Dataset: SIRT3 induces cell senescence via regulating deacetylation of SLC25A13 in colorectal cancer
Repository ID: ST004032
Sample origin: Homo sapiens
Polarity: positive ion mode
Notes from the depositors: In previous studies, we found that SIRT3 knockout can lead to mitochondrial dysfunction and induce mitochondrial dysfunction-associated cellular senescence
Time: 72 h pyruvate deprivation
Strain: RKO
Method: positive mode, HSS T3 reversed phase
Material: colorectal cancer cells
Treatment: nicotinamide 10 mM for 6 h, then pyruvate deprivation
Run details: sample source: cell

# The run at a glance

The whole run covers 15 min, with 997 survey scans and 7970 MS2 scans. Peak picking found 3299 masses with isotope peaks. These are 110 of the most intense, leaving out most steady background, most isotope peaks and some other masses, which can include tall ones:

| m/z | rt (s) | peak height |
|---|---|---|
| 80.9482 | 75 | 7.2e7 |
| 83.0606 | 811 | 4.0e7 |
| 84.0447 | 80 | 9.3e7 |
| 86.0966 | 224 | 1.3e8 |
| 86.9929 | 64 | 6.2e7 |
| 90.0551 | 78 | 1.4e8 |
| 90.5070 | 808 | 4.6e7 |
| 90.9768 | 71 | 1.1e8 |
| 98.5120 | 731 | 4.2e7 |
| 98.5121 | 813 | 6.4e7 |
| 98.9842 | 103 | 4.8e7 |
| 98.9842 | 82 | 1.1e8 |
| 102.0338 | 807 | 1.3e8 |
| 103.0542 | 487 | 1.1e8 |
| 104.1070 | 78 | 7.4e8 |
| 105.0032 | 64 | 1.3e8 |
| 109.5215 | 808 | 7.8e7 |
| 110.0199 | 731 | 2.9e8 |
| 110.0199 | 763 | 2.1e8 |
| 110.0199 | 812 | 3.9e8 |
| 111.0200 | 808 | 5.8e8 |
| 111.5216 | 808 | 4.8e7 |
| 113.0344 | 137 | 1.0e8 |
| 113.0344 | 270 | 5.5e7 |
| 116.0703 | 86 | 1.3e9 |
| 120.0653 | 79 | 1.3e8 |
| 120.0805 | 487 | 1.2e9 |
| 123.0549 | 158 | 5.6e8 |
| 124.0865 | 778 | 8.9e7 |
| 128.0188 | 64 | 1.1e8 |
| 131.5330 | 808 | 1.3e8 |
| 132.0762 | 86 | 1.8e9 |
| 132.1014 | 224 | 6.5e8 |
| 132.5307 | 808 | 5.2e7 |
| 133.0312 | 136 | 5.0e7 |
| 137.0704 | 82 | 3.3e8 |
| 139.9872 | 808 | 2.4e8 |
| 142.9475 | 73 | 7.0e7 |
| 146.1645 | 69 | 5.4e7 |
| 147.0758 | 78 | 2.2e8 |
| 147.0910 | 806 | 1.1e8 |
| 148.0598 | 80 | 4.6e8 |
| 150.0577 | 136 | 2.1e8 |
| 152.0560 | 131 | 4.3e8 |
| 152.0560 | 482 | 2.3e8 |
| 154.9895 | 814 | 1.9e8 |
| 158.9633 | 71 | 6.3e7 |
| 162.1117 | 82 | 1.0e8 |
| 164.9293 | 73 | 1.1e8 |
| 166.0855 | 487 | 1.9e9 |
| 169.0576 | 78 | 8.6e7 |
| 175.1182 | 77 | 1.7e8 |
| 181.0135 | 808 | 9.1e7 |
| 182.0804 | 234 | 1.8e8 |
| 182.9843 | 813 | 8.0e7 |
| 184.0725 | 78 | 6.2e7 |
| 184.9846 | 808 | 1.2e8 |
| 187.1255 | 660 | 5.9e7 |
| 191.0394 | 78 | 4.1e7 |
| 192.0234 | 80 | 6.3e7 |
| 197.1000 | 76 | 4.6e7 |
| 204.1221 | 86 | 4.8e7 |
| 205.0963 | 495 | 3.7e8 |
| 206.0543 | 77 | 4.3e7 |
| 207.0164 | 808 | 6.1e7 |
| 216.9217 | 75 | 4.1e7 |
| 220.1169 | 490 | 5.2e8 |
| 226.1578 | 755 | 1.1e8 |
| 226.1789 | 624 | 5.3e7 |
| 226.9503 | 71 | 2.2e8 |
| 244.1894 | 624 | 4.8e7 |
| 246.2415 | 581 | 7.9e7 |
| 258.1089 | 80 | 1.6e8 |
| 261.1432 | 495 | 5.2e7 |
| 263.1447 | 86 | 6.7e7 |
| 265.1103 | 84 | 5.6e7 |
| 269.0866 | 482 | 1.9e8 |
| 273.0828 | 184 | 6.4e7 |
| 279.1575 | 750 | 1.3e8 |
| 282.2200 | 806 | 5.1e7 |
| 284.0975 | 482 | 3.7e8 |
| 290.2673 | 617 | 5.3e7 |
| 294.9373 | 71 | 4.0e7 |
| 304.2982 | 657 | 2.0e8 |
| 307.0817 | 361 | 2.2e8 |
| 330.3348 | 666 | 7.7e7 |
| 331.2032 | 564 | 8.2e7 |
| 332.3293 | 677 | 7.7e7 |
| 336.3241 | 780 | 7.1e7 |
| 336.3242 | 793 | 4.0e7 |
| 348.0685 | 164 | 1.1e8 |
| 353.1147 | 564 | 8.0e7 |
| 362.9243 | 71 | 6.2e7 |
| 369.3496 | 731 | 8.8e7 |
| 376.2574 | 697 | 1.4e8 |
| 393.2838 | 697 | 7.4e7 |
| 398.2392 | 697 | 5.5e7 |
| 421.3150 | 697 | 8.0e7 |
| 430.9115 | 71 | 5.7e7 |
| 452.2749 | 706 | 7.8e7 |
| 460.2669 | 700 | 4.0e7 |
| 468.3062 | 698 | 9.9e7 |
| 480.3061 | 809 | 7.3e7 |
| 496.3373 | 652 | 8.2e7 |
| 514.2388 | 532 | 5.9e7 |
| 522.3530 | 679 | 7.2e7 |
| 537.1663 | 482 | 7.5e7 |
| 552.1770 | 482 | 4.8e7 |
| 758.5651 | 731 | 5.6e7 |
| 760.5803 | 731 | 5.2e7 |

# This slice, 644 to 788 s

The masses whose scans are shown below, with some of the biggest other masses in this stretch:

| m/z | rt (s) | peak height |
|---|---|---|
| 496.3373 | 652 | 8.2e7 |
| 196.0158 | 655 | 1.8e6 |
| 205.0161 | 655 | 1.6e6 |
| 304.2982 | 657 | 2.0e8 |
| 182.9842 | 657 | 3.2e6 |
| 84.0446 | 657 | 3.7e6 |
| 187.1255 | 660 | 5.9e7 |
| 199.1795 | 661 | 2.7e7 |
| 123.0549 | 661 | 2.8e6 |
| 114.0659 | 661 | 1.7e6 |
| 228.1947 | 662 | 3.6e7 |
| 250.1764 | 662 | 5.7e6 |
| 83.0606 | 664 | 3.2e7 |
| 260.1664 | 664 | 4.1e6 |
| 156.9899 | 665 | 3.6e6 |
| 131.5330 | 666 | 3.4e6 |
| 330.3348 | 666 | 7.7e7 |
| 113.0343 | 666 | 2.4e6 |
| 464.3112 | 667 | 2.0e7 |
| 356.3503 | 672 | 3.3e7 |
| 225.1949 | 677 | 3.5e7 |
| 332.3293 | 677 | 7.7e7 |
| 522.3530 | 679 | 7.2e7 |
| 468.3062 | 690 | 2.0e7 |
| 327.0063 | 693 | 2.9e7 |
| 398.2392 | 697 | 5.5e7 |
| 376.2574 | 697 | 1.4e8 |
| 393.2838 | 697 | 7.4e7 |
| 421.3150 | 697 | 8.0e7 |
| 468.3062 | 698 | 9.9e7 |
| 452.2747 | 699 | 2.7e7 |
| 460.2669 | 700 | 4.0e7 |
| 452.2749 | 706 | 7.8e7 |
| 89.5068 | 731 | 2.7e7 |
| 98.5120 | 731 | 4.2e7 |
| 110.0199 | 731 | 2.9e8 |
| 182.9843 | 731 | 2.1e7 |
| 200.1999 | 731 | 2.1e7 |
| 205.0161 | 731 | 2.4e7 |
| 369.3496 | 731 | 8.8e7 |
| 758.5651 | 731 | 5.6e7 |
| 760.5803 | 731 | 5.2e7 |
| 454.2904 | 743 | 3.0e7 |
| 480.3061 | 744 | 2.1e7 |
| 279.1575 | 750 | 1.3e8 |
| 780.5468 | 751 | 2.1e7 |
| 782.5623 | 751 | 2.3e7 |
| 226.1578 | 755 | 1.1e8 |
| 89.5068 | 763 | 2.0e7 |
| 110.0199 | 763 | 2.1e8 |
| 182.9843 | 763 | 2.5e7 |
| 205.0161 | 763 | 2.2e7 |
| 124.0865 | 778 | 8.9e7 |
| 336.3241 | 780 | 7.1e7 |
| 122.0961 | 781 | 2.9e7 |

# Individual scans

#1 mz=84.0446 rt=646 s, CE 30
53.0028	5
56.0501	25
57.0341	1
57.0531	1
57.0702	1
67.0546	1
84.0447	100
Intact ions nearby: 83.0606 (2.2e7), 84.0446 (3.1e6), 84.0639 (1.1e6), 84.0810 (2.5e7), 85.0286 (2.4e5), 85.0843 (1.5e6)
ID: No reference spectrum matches. Formula: undetermined. Losses from the precursor: CO to 56.0501. The spectrum may be mixed.

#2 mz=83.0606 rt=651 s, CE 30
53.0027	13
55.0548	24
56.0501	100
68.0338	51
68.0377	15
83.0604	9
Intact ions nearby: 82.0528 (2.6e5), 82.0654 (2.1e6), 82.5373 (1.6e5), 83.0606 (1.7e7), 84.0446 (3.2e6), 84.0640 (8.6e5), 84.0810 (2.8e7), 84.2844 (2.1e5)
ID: Likely formula C4H6N2 ([M+H]+, ion C4H7N2+). Estimated probability 0.70.
Ranked candidates for C4H6N2 [M+H]+: Fomepizole, Cc1cn[nH]c1: 0.23; 4-methylimidazole, Cc1cnc[nH]1: 0.06; 1-Methylimidazole, Cn1ccnc1: 0.05; 2-Methylimidazole, Cc1ncc[nH]1: 0.04; other: 0.62
Assigned peaks: 83.0604 C4H7N2+ precursor; 56.0501 C3H6N+ loss of HCN

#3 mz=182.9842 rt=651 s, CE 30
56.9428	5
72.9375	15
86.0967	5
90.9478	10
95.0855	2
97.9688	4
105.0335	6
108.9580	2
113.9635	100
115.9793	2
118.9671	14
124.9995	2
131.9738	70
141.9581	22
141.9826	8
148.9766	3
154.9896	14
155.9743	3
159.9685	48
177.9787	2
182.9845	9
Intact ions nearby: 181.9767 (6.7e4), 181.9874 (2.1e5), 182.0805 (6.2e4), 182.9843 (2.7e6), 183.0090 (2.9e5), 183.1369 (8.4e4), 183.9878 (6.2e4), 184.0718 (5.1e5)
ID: Reads as inorganic or metal-containing ion. Estimated probability 0.80.

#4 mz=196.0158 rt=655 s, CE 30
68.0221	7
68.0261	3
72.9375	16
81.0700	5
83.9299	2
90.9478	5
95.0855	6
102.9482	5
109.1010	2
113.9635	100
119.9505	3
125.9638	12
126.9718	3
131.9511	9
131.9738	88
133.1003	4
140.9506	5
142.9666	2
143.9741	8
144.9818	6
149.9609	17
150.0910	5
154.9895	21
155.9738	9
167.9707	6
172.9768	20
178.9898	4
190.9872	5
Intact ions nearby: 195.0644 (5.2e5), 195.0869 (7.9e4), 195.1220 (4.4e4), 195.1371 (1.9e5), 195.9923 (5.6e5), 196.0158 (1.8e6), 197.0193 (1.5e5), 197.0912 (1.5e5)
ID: Reads as inorganic or metal-containing ion. Estimated probability 0.80.

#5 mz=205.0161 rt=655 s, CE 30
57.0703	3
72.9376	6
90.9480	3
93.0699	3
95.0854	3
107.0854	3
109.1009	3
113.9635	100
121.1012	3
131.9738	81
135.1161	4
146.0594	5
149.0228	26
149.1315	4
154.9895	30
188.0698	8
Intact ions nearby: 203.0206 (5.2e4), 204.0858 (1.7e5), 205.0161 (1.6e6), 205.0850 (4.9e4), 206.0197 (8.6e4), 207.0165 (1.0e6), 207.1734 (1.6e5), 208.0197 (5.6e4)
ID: Reads as inorganic or metal-containing ion. Estimated probability 0.80.

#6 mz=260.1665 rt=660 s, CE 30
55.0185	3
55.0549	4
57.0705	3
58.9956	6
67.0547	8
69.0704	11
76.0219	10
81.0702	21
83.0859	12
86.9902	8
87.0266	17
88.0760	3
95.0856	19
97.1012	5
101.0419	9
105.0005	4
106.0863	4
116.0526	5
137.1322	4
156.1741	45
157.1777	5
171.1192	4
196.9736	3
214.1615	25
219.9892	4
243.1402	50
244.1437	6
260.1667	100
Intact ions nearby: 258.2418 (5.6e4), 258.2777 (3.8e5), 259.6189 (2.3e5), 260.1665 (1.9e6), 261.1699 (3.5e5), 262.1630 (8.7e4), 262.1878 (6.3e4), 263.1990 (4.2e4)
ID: Tentatively 2-nonyl-1,3-thiazolidine-4-carboxylic acid, CCCCCCCCCC1NC(C(=O)O)CS1 (C13H25NO2S, [M+H]+). Estimated probability 0.57.
Ranked candidates for C13H25NO2S [M+H]+: 2-nonyl-1,3-thiazolidine-4-carboxylic acid, CCCCCCCCCC1NC(C(=O)O)CS1: 0.57; other: 0.43
Assigned peaks: 260.1667 C13H26NO2S+ precursor; 243.1402 C13H23O2S+ loss of NH3; 214.1615 C12H24NS+ loss of CH2O2; 171.1192 C10H19S+ loss of C3H7NO2; 156.1741 C10H22N+; 137.1322 C10H17+; 116.0526 C5H10NS+; 106.0863 C4H12NO2+; 105.0005 C3H5O2S+; 101.0419 C5H9S+; 97.1012 C7H13+; 95.0856 C7H11+; 88.0760 C4H10NO+; 87.0266 C4H7S+; 86.9902 C3H3OS+; 83.0859 C6H11+; 81.0702 C6H9+; 76.0219 C2H6NS+; 69.0704 C5H9+; 67.0547 C5H7+; 58.9956 C2H3S+; 57.0705 C4H9+; 55.0549 C4H7+; 55.0185 C3H3O+

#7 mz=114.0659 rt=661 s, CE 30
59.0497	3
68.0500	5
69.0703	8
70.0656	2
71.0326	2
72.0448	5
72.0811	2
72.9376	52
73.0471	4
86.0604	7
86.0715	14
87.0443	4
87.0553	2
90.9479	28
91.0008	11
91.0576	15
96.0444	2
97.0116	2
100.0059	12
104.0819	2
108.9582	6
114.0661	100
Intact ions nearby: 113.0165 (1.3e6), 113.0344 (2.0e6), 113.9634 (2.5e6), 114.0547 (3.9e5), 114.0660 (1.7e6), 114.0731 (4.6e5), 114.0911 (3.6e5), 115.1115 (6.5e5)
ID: Tentative composition C4H8N3O+. This spectrum alone may not be enough to confirm it. The spectrum may be mixed.

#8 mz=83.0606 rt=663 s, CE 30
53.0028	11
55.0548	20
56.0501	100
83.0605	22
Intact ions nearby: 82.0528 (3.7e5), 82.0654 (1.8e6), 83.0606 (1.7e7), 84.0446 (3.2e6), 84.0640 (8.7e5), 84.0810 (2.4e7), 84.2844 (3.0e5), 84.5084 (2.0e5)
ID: Likely formula C4H6N2 ([M+H]+, ion C4H7N2+). Estimated probability 0.73.
Ranked candidates for C4H6N2 [M+H]+: Fomepizole, Cc1cn[nH]c1: 0.23; 4-methylimidazole, Cc1cnc[nH]1: 0.06; 1-Methylimidazole, Cn1ccnc1: 0.05; 2-Methylimidazole, Cc1ncc[nH]1: 0.04; other: 0.62
Assigned peaks: 83.0605 C4H7N2+ precursor; 56.0501 C3H6N+ loss of HCN

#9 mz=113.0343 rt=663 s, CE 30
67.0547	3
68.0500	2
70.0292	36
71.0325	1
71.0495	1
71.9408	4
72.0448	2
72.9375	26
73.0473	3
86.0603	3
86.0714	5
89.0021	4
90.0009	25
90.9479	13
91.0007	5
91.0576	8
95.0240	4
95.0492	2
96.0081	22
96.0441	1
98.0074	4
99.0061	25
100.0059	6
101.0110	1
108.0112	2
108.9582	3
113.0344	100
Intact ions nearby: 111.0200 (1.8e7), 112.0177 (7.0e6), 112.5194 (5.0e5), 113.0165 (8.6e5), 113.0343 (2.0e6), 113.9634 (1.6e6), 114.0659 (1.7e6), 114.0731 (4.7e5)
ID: Tentatively Uracil, O=c1cc[nH]c(=O)[nH]1 (C4H4N2O2, [M+H]+). The spectrum may be mixed.

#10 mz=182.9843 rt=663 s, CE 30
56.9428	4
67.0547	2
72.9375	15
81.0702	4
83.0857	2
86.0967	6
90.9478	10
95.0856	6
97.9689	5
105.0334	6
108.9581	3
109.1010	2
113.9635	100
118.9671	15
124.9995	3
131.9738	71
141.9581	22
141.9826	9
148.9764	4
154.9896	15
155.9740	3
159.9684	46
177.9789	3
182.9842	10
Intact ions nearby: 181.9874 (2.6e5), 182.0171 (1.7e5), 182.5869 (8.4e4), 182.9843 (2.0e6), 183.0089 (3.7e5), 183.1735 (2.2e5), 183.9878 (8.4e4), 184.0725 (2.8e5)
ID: Reads as inorganic or metal-containing ion. Estimated probability 0.80.

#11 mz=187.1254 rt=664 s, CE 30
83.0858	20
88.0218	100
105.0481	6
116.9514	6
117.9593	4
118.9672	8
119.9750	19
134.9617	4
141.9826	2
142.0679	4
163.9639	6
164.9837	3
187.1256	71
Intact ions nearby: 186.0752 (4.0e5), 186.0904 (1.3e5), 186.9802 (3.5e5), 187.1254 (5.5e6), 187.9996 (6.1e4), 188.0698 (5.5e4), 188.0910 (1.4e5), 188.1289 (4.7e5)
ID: Likely 3-cyclohexyl-1,1-dimethylthiourea, CN(C)C(=S)NC1CCCCC1 (C9H18N2S, [M+H]+). Estimated probability 0.73.
Ranked candidates for C9H18N2S [M+H]+: 3-cyclohexyl-1,1-dimethylthiourea, CN(C)C(=S)NC1CCCCC1: 0.73; other: 0.27
Assigned peaks: 187.1256 C9H19N2S+ precursor; 105.0481 C3H9N2S+ loss of C6H10; 88.0218 C3H6NS+ loss of C6H13N; 83.0858 C6H11+

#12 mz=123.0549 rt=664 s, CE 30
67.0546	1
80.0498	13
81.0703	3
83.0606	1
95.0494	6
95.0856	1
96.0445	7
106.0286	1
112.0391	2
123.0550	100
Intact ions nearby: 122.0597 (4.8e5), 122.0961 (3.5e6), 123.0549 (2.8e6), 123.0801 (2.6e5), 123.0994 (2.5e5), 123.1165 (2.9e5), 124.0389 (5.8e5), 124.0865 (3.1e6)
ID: Tentatively Nicotinamide, NC(=O)c1cccnc1 (C6H6N2O, [M+H]+). Estimated probability 0.57. Class: Pyridines and derivatives.
Ranked candidates for C6H6N2O [M+H]+: Nicotinamide, NC(=O)c1cccnc1: 0.57; other: 0.43
Assigned peaks: 123.0550 C6H7N2O+ precursor; 106.0286 C6H4NO+ loss of NH3; 96.0445 C5H6NO+ loss of HCN; 80.0498 C5H6N+ loss of HNCO; 67.0546 C5H7+ loss of CN2O

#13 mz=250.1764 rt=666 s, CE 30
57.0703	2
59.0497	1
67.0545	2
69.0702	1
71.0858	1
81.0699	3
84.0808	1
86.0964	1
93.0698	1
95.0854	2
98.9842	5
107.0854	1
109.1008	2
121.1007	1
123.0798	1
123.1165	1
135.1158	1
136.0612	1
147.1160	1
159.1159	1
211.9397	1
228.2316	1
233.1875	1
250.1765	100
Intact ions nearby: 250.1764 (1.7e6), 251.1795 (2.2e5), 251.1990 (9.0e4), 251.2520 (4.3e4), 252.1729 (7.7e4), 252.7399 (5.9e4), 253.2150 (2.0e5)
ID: The ion is C13H25NNaO2+. This ion alone may not settle the call. Estimated probability 0.98.
Assigned peaks: 250.1765 C13H25NNaO2+ precursor; 159.1159 C12H15+; 147.1160 C11H15+; 135.1158 C10H15+; 123.1165 C9H15+; 123.0798 C8H11O+; 121.1007 C9H13+; 109.1008 C8H13+; 107.0854 C8H11+; 95.0854 C7H11+; 93.0698 C7H9+; 86.0964 C5H12N+; 84.0808 C5H10N+; 81.0699 C6H9+; 71.0858 C5H11+; 69.0702 C5H9+; 67.0545 C5H7+; 59.0497 C3H7O+; 57.0703 C4H9+

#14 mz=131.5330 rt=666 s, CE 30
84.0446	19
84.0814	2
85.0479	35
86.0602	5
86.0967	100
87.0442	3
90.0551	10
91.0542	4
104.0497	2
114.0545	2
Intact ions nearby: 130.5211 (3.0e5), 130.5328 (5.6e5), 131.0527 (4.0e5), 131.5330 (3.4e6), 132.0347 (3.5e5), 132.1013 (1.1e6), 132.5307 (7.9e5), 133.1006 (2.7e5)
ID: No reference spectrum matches. Formula: undetermined.

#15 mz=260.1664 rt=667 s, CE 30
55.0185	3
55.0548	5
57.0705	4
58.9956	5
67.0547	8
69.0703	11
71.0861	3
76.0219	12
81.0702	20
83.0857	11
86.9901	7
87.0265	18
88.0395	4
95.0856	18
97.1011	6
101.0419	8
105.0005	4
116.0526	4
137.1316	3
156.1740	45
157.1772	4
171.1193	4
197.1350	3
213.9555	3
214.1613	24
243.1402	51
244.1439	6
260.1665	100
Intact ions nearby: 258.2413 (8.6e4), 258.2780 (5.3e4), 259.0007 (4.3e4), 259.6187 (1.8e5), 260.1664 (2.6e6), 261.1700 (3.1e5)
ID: Tentatively 2-nonyl-1,3-thiazolidine-4-carboxylic acid, CCCCCCCCCC1NC(C(=O)O)CS1 (C13H25NO2S, [M+H]+). Estimated probability 0.58. Class: Carboxylic acids and derivatives.
Ranked candidates for C13H25NO2S [M+H]+: 2-nonyl-1,3-thiazolidine-4-carboxylic acid, CCCCCCCCCC1NC(C(=O)O)CS1: 0.58; other: 0.42
Assigned peaks: 260.1665 C13H26NO2S+ precursor; 243.1402 C13H23O2S+ loss of NH3; 214.1613 C12H24NS+ loss of CH2O2; 197.1350 C12H21S+ loss of CH5NO2; 171.1193 C10H19S+ loss of C3H7NO2; 156.1740 C10H22N+; 137.1316 C10H17+; 116.0526 C5H10NS+; 105.0005 C3H5O2S+; 101.0419 C5H9S+; 97.1011 C7H13+; 95.0856 C7H11+; 88.0395 C3H6NO2+; 87.0265 C4H7S+; 86.9901 C3H3OS+; 83.0857 C6H11+; 81.0702 C6H9+; 76.0219 C2H6NS+; 71.0861 C5H11+; 69.0703 C5H9+; 67.0547 C5H7+; 58.9956 C2H3S+; 57.0705 C4H9+; 55.0548 C4H7+; 55.0185 C3H3O+

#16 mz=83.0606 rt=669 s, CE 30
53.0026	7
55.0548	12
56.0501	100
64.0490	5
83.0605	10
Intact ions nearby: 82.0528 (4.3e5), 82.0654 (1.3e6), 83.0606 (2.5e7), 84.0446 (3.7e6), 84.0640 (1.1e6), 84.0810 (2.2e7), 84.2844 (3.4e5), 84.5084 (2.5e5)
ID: Likely formula C4H6N2 ([M+H]+, ion C4H7N2+). Estimated probability 0.73.
Ranked candidates for C4H6N2 [M+H]+: Fomepizole, Cc1cn[nH]c1: 0.23; 4-methylimidazole, Cc1cnc[nH]1: 0.06; 1-Methylimidazole, Cn1ccnc1: 0.05; 2-Methylimidazole, Cc1ncc[nH]1: 0.04; other: 0.62
Assigned peaks: 83.0605 C4H7N2+ precursor; 56.0501 C3H6N+ loss of HCN

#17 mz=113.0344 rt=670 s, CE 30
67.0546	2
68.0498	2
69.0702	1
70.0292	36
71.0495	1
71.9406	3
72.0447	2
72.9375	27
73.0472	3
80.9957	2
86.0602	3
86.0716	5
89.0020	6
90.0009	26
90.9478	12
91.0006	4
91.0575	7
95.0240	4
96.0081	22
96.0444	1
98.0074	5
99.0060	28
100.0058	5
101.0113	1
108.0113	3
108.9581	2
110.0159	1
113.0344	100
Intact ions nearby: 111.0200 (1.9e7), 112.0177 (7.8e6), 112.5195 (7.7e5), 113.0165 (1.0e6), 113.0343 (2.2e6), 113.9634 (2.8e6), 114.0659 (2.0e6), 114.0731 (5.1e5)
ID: Tentatively Uracil, O=c1cc[nH]c(=O)[nH]1 (C4H4N2O2, [M+H]+). The spectrum may be mixed.

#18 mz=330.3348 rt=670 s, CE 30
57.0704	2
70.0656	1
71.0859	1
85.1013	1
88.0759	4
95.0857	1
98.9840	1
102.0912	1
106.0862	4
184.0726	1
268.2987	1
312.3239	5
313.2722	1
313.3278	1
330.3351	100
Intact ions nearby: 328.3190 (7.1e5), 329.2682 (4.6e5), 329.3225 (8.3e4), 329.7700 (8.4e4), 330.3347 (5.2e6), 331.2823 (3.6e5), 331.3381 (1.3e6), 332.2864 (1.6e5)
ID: The ion is C20H44NO2+. Estimated probability 1.00.
Assigned peaks: 330.3351 C20H44NO2+ precursor; 268.2987 C18H38N+ loss of C2H6O2; 95.0857 C7H11+; 85.1013 C6H13+; 71.0859 C5H11+; 57.0704 C4H9+

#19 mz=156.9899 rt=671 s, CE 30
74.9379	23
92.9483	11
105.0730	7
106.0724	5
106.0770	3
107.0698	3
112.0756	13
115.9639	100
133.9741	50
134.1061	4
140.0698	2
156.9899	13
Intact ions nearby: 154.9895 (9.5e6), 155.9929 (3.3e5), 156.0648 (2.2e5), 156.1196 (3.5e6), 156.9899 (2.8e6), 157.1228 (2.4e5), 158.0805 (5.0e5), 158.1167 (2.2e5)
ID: Reads as inorganic or metal-containing ion. A better scan would help confirm this. Estimated probability 0.78.

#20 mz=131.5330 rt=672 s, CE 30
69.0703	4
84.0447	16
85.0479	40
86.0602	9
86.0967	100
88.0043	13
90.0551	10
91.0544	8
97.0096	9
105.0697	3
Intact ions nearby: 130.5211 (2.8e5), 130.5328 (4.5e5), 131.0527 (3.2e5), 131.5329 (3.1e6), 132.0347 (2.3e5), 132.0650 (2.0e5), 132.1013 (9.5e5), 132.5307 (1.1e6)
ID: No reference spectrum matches. Formula: undetermined.

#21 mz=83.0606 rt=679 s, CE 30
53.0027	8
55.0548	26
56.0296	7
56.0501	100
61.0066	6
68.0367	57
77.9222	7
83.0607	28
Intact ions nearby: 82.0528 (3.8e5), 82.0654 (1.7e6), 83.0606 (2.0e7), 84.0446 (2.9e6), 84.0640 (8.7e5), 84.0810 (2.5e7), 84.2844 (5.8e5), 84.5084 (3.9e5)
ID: Tentative composition C4H7N2+. Estimated probability 0.85.
Ranked candidates for C4H6N2 [M+H]+: Fomepizole, Cc1cn[nH]c1: 0.23; 4-methylimidazole, Cc1cnc[nH]1: 0.06; 1-Methylimidazole, Cn1ccnc1: 0.05; 2-Methylimidazole, Cc1ncc[nH]1: 0.04; other: 0.62
Assigned peaks: 83.0607 C4H7N2+ precursor; 56.0501 C3H6N+ loss of HCN

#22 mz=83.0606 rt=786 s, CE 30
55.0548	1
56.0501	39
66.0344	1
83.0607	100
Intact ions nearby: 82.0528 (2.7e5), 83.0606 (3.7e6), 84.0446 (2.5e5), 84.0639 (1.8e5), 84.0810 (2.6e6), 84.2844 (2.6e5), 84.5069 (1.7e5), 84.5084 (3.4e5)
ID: Likely formula C4H6N2 ([M+H]+, ion C4H7N2+). Estimated probability 0.72.
Ranked candidates for C4H6N2 [M+H]+: Fomepizole, Cc1cn[nH]c1: 0.23; 4-methylimidazole, Cc1cnc[nH]1: 0.06; 1-Methylimidazole, Cn1ccnc1: 0.05; 2-Methylimidazole, Cc1ncc[nH]1: 0.04; other: 0.62
Assigned peaks: 83.0607 C4H7N2+ precursor; 56.0501 C3H6N+ loss of HCN

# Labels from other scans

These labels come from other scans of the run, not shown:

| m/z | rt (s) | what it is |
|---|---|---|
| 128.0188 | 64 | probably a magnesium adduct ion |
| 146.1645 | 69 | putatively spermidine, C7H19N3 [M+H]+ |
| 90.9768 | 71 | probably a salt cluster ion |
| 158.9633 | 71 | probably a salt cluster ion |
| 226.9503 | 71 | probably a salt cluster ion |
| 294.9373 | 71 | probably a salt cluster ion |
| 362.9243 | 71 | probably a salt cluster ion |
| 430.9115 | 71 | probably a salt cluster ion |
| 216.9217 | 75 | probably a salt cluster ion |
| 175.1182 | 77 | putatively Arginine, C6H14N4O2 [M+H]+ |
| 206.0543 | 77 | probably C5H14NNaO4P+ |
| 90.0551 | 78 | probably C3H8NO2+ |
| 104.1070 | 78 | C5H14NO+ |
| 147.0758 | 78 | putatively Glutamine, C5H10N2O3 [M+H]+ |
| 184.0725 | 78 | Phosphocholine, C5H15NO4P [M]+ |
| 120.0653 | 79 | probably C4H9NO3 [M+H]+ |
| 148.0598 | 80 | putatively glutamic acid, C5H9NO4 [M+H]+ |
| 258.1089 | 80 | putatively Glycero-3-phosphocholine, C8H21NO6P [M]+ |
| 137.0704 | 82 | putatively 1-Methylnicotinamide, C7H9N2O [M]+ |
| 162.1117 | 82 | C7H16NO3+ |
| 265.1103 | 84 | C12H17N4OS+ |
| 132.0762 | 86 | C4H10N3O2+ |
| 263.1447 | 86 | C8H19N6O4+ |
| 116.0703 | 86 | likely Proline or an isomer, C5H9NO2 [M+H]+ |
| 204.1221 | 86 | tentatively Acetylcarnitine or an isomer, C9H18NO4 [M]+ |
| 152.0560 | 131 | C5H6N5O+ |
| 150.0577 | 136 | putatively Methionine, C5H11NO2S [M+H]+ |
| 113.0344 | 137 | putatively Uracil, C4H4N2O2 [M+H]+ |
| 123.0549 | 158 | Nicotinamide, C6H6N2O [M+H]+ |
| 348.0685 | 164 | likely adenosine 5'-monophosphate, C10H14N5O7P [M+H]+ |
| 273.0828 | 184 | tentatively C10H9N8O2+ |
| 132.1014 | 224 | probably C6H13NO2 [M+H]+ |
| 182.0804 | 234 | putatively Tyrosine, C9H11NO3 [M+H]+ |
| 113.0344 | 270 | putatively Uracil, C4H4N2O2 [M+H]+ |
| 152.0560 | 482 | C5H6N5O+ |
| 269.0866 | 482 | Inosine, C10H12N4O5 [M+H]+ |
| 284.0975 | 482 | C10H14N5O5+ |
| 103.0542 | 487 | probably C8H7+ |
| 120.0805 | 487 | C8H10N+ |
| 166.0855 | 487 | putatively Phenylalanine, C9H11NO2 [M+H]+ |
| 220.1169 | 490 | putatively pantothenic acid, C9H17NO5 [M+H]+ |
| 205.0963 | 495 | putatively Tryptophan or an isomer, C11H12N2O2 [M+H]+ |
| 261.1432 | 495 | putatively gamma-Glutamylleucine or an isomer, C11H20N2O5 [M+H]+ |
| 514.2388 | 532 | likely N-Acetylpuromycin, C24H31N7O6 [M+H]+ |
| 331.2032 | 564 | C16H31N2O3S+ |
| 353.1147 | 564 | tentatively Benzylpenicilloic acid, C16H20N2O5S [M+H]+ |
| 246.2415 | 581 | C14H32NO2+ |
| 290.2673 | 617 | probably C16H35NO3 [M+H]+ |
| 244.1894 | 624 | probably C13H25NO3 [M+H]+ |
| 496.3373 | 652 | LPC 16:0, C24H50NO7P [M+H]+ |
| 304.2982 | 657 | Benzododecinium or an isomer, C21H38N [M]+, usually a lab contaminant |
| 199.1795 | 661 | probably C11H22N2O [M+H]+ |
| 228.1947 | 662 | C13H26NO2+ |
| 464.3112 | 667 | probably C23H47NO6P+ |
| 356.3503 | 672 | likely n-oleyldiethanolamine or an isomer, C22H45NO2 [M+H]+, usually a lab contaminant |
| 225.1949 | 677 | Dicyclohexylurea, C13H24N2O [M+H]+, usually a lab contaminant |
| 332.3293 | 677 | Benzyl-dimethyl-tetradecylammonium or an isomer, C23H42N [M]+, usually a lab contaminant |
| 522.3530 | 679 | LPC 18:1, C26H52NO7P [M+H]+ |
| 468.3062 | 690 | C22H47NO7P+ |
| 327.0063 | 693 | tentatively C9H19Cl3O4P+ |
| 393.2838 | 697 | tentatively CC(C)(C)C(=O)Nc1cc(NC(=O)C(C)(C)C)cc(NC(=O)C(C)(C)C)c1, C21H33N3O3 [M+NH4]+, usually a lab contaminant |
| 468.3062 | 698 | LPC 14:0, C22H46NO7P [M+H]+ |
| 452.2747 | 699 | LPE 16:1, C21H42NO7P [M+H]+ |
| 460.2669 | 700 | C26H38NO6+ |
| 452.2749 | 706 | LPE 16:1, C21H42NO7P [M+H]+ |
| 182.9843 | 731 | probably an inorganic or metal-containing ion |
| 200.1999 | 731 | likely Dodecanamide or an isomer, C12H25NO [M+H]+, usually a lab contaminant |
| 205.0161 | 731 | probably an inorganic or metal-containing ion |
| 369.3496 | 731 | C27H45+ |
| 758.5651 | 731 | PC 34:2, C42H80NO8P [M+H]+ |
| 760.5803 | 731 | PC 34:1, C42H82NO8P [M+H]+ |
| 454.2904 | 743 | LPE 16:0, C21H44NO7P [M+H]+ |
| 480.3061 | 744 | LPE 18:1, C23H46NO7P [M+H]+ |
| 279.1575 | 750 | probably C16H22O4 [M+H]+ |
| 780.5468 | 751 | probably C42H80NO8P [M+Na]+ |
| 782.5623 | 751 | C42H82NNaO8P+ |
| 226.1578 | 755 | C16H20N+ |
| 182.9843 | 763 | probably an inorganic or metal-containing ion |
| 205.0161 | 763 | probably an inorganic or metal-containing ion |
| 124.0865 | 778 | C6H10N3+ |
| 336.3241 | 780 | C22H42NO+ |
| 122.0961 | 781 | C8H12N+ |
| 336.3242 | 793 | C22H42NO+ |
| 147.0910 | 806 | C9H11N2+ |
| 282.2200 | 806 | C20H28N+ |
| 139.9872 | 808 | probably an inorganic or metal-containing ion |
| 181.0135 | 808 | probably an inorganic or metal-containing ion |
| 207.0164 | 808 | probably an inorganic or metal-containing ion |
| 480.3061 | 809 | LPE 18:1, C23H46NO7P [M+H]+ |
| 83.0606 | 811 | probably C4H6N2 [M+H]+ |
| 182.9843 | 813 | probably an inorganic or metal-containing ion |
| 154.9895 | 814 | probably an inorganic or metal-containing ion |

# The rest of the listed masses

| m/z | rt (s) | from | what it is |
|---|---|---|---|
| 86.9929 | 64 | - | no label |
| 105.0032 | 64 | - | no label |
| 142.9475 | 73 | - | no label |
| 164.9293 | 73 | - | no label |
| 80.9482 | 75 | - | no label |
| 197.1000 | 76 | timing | probably [M+Na]+ of the molecule that gives 175.1182 (putatively Arginine) |
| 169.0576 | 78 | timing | probably [M+Na]+ of the molecule that gives 147.0758 (putatively Glutamine) |
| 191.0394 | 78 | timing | probably [M+2Na-H]+ of the molecule that gives 147.0758 (putatively Glutamine) |
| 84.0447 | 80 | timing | probably [M+H-2H2O]+ of the molecule that gives 120.0653 (C4H9NO3) |
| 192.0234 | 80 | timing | probably [M+2Na-H]+ of the molecule that gives 148.0598 (putatively glutamic acid) |
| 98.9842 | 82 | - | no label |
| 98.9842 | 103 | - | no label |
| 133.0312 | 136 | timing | probably [M+H-NH3]+ of the molecule that gives 150.0577 (putatively Methionine) |
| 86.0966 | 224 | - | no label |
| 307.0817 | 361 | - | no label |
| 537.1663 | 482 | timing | probably [2M+H]+ of the molecule that gives 269.0866 (Inosine) |
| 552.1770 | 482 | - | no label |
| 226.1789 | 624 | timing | probably [M+H-H2O]+ of the molecule that gives 244.1894 (C13H25NO3) |
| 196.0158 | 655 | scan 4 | probably an inorganic or metal-containing ion |
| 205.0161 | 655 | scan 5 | probably an inorganic or metal-containing ion |
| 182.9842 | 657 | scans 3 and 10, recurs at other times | probably an inorganic or metal-containing ion (perhaps background, or a peak's tail) |
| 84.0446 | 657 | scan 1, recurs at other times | no label (perhaps background, or a peak's tail) |
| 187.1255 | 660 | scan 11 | likely 3-cyclohexyl-1,1-dimethylthiourea, C9H18N2S [M+H]+ |
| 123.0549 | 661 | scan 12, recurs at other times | tentatively Nicotinamide, C6H6N2O [M+H]+ (perhaps background, or a peak's tail) |
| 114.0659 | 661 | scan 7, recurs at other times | tentatively C4H8N3O+ (the spectrum may be mixed) (perhaps background, or a peak's tail) |
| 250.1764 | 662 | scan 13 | probably C13H25NNaO2+ |
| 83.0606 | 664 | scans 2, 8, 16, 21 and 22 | probably C4H6N2 [M+H]+ |
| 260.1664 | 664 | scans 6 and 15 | tentatively 2-nonyl-1,3-thiazolidine-4-carboxylic acid, C13H25NO2S [M+H]+ |
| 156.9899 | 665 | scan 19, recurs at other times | probably an inorganic or metal-containing ion (perhaps background, or a peak's tail) |
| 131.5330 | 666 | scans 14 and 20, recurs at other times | no label (perhaps background, or a peak's tail) |
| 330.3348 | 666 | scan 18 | C20H44NO2+ |
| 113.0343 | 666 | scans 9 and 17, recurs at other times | tentatively Uracil, C4H4N2O2 [M+H]+ (the spectrum may be mixed) (perhaps background, or a peak's tail) |
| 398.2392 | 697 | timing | probably [M+Na]+ of the molecule that gives 393.2838 (C21H33N3O3), usually a lab contaminant |
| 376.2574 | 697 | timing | probably [M+H]+ of the molecule that gives 393.2838 (C21H33N3O3), usually a lab contaminant |
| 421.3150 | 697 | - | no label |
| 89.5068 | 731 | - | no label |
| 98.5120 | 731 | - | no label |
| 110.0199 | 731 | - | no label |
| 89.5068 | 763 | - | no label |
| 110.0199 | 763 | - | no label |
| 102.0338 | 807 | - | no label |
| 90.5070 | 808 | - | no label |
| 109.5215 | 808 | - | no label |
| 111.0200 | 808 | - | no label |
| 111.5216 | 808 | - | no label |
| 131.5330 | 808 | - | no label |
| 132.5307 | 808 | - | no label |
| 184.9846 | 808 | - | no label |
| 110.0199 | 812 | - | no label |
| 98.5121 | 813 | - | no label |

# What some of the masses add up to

- At 77 s, 2 masses probably come from one molecule, putatively Arginine (C6H14N4O2): 175.1182 [M+H]+ and 197.1000 [M+Na]+.
- At 78 s, 3 masses probably come from one molecule, putatively Glutamine (C5H10N2O3): 147.0758 [M+H]+, 169.0576 [M+Na]+ and 191.0394 [M+2Na-H]+.
- At 79 s, 2 masses probably come from one molecule, C4H9NO3: 120.0653 [M+H]+ and 84.0447 [M+H-2H2O]+.
- At 80 s, 2 masses probably come from one molecule, putatively glutamic acid (C5H9NO4): 148.0598 [M+H]+ and 192.0234 [M+2Na-H]+.
- At 136 s, 2 masses probably come from one molecule, putatively Methionine (C5H11NO2S): 150.0577 [M+H]+ and 133.0312 [M+H-NH3]+.
- At 482 s, 2 masses probably come from one molecule, Inosine (C10H12N4O5): 269.0866 [M+H]+ and 537.1663 [2M+H]+.
- At 624 s, 2 masses probably come from one molecule, C13H25NO3: 244.1894 [M+H]+ and 226.1789 [M+H-H2O]+.
- At 697 s, 3 masses probably come from one molecule, tentatively CC(C)(C)C(=O)Nc1cc(NC(=O)C(C)(C)C)cc(NC(=O)C(C)(C)C)c1 (C21H33N3O3), usually a lab contaminant: 393.2838 [M+NH4]+, 376.2574 [M+H]+ and 398.2392 [M+Na]+.